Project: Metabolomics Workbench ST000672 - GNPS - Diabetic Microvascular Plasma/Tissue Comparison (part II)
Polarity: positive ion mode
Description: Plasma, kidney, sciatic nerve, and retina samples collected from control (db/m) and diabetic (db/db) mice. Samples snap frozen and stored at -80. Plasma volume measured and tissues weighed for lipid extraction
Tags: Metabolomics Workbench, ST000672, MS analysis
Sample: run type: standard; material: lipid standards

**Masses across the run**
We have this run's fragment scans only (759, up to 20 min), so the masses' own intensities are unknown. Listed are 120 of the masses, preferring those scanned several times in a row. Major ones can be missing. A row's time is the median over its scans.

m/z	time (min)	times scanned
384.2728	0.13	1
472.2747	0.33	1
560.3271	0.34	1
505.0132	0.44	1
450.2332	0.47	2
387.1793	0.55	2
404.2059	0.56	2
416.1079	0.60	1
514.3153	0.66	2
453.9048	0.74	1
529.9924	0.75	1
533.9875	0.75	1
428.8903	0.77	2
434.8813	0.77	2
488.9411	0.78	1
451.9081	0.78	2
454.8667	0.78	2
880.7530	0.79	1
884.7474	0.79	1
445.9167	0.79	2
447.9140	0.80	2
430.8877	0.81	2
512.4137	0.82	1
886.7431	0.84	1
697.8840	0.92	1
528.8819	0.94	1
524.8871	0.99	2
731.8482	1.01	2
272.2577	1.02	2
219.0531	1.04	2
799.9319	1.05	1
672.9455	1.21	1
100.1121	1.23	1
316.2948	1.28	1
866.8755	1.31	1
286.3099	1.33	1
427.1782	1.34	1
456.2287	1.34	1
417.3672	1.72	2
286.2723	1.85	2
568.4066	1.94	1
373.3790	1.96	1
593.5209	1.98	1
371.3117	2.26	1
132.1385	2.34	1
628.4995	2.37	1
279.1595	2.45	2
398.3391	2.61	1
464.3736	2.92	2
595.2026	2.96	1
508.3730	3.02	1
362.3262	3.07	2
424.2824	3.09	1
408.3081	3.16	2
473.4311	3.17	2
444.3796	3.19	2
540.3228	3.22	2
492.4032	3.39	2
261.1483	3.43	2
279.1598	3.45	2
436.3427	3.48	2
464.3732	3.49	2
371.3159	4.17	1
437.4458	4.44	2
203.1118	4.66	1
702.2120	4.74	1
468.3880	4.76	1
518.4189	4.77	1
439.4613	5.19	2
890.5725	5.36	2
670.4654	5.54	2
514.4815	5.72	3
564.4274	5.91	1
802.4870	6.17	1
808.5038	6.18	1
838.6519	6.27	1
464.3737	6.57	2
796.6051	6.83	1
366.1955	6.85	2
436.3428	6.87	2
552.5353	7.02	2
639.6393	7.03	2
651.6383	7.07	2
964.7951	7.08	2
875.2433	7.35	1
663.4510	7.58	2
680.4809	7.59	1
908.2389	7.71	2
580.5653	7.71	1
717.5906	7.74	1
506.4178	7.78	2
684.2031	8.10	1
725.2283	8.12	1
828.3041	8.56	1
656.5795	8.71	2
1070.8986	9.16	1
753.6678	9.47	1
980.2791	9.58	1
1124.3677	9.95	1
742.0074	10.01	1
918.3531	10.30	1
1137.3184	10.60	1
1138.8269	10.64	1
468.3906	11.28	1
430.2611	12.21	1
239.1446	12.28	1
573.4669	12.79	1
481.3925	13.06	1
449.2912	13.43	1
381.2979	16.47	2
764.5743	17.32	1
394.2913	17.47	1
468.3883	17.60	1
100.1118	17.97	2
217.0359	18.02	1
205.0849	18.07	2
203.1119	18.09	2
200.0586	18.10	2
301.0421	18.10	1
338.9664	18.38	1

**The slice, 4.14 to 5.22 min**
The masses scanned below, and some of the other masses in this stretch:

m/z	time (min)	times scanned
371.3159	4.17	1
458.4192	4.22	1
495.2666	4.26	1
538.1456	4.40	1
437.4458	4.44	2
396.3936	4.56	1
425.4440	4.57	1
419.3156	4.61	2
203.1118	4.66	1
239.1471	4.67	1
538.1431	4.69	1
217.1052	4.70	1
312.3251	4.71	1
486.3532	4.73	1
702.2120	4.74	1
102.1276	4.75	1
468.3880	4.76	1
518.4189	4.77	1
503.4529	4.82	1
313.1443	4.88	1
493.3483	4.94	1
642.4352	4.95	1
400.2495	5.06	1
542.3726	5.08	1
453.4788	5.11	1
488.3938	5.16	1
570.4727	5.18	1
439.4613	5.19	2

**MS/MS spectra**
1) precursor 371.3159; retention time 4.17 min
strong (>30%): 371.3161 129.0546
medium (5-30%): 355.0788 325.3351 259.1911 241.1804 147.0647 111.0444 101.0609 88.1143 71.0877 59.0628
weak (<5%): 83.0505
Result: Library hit: Di(2-ethylhexyl) adipate; C22H42O4; [M+H]+; C(C)CCC(CC)COC(=O)CCCCC(=O)OCC(CC)CCCC. Belongs to Lipids and lipid-like molecules / Fatty Acyls.

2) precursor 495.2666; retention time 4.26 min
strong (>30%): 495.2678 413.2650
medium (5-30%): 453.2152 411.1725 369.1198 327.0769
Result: Peaks explained: 453.2152 C27H34O4P+, 411.1725 C24H28O4P+, 327.0769 C18H16O4P+. Best ion formula, uncertain: C30H40O4P+. (p = 0.51).
Possible structures for C30H39O4P [M+H]+ (probability):
bis[2,4-di(propan-2-yl)phenyl] phenyl phosphate, CC(C)c1ccc(OP(=O)(Oc2ccccc2)Oc2ccc(C(C)C)cc2C(C)C)c(C(C)C)c1 (0.06)
bis[2,6-di(propan-2-yl)phenyl] phenyl phosphate, CC(C)c1cccc(C(C)C)c1OP(=O)(Oc1ccccc1)Oc1c(C(C)C)cccc1C(C)C (0.04)
something else (0.90)

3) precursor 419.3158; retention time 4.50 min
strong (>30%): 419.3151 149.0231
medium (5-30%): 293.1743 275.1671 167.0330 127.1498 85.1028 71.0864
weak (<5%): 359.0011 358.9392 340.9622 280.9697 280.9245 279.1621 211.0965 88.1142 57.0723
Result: [M+H]+ of C26H42O4; probably Diisononyl phthalate, CC(C)CCCCCCOC(=O)c1ccccc1C(=O)OCCCCCCC(C)C or a near isomer. (p = 0.73) Class: Benzene and substituted derivatives.

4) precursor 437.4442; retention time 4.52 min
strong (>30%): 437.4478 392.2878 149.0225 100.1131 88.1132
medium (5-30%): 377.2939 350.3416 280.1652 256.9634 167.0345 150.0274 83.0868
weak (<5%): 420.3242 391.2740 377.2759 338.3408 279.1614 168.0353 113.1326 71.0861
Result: Best ion formula, uncertain: C28H57N2O+. This scan alone may not settle the call.

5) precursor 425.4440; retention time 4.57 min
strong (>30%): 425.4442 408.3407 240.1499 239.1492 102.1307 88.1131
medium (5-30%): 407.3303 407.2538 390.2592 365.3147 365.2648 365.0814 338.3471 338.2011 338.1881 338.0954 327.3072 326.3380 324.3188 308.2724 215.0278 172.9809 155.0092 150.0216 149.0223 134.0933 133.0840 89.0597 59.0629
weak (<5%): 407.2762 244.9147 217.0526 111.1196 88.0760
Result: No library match. Formula: undetermined. Fragments with one fitting formula: 89.0597 C4H9O2+, 88.1131 C5H14N+.

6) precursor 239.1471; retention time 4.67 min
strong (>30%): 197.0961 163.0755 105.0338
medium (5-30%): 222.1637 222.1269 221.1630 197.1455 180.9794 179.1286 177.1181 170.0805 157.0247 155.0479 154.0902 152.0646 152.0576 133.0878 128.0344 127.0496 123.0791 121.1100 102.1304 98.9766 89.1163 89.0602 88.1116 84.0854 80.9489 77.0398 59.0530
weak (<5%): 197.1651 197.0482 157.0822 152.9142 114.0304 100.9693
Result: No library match. Formula: undetermined. Fragments with one fitting formula: 89.0602 C4H9O2+, 88.1116 C5H14N+.

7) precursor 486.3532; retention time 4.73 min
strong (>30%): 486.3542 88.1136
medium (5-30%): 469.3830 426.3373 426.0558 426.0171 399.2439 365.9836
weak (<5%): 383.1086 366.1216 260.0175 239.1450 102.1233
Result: Best ion formula, uncertain: C28H49NNaO4+. Another ion of the same compound would help confirm this. (p = 0.82)

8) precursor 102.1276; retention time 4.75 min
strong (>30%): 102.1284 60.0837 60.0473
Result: Best ion formula, uncertain: C6H16N+.

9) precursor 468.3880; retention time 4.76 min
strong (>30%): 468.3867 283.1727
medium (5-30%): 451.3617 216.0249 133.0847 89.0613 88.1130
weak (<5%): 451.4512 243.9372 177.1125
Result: Tentatively Hexaethylene glycol monododecyl ether, CCCCCCCCCCCCOCCOCCOCCOCCOCCOCCO or a related isomer (C24H50O7, [M+NH4]+). (p = 0.51). Class: Organooxygen compounds.
Possible structures for C24H50O7 [M+NH4]+ (probability):
Hexaethylene glycol monododecyl ether, CCCCCCCCCCCCOCCOCCOCCOCCOCCOCCO (0.27)
CCCCCCCCCCC(C)OCCOCCOCCOCCOCCOCCO (in silico) (0.04)
CCCCCCCC(CCCC)OCCOCCOCCOCCOCCOCCO (0.03)
something else (0.66)

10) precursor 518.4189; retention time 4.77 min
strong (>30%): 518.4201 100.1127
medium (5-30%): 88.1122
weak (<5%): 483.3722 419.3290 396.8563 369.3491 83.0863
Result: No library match. Ranked ion formulas (unconfirmed): C32H56NO4+ 0.86. Fragments with one fitting formula: 100.1127 C6H14N+, 88.1122 C5H14N+, 83.0863 C6H11+.

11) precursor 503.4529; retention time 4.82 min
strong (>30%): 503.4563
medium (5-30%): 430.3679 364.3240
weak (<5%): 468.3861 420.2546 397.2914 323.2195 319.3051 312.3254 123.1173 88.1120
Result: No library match. Ranked ion formulas (unconfirmed): C32H59N2O2+ 0.18. Fragments with one fitting formula: 123.1173 C9H15+.

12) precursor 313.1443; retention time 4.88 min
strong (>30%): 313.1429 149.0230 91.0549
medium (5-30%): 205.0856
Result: [M+H]+ of C19H20O4; probably Benzyl butyl phthalate, CCCCOC(=O)c1ccccc1C(=O)OCc1ccccc1 or a near isomer. (p = 0.81). Class: Benzene and substituted derivatives.
Possible structures for C19H20O4 [M+H]+ (probability):
Benzyl butyl phthalate, CCCCOC(=O)c1ccccc1C(=O)OCc1ccccc1 (0.45)
something else (0.55)

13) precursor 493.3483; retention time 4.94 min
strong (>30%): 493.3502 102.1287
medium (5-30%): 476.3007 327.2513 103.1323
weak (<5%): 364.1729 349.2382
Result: Composition C27H50NaO6+; not identified further. Another ion of the same compound would help confirm this.

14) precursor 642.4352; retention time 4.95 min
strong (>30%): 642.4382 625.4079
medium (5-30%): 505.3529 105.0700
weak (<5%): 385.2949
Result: Fragments: 625.4079 C38H57O7+, 505.3529 C30H49O6+, 385.2949 C22H41O5+, 105.0700 C8H9+. Best ion formula, uncertain: C38H60NO7+. (p = 0.51).
Possible structures for C38H56O7 [M+NH4]+ (probability):
CCCCCCCCCCCCCCCC(=O)OCC(O)C1OC(c2ccc(C)cc2)OC2COC(c3ccc(C)cc3)OC21 (in silico) (0.10)
something else (0.90)

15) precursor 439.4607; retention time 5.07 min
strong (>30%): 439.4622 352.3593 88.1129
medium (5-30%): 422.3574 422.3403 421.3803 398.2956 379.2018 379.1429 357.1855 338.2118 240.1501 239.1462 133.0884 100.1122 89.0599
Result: Composition C28H59N2O+; not identified further. This scan alone may not settle the call. (p = 0.92)

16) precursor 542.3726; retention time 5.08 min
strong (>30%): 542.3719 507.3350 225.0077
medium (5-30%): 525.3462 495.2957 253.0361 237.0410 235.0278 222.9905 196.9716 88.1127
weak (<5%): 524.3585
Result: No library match. Ranked ion formulas (unconfirmed): C26H58NO6P2+ 0.63. Top candidate: [M+H]+ of C26H57NO6P2. Neutral losses: NH3 to 525.3462, H2O + NH3 to 507.3350. Fragments with one fitting formula: 88.1127 C5H14N+.

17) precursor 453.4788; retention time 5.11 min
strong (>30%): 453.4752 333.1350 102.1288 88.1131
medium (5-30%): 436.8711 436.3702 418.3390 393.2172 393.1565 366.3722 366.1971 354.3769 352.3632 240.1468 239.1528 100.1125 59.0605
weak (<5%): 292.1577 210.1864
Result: Best ion formula, uncertain: C29H61N2O+. This scan alone may not settle the call. (p = 0.69)

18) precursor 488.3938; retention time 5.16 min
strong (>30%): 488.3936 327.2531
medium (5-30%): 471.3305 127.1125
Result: Fragments: 327.2531 C19H35O4+, 127.1125 C8H15O+. Best ion formula, uncertain: C27H54NO6+.

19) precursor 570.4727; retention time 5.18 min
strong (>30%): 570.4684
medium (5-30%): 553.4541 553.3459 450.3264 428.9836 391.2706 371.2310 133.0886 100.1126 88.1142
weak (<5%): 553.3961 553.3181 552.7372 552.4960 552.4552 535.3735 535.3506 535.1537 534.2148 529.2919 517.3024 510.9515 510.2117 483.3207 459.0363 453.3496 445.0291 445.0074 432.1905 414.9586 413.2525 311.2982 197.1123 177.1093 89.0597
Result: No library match. Formula: undetermined. Fragments with one fitting formula: 100.1126 C6H14N+, 89.0597 C4H9O2+.

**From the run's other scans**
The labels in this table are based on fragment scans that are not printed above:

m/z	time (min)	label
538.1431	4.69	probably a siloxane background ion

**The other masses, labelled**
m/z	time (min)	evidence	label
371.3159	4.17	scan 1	putatively Di(2-ethylhexyl) adipate, C22H42O4 [M+H]+, usually a lab contaminant
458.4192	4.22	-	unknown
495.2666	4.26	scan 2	tentatively C30H40O4P+
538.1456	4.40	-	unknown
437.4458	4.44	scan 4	tentatively C28H57N2O+
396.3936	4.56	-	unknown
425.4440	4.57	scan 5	unknown
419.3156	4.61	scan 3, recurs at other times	likely Diisononyl phthalate or an isomer, C26H42O4 [M+H]+, usually a lab contaminant (perhaps background, or a peak's tail)
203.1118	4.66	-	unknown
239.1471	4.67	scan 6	unknown
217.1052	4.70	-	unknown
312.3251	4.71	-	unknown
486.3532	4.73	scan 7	tentatively C28H49NNaO4+
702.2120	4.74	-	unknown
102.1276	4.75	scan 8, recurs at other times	tentatively C6H16N+ (perhaps background, or a peak's tail)
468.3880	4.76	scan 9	tentatively Hexaethylene glycol monododecyl ether or an isomer, C24H50O7 [M+NH4]+, usually a lab contaminant
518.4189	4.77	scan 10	unknown
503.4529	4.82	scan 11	unknown
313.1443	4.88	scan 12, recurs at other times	likely Benzyl butyl phthalate or an isomer, C19H20O4 [M+H]+, usually a lab contaminant (perhaps background, or a peak's tail)
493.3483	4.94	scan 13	probably C27H50NaO6+
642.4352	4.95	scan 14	tentatively C38H60NO7+
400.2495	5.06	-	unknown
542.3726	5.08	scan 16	unknown
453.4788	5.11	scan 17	tentatively C29H61N2O+
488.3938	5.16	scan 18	tentatively C27H54NO6+
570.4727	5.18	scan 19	unknown
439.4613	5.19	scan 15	probably C28H59N2O+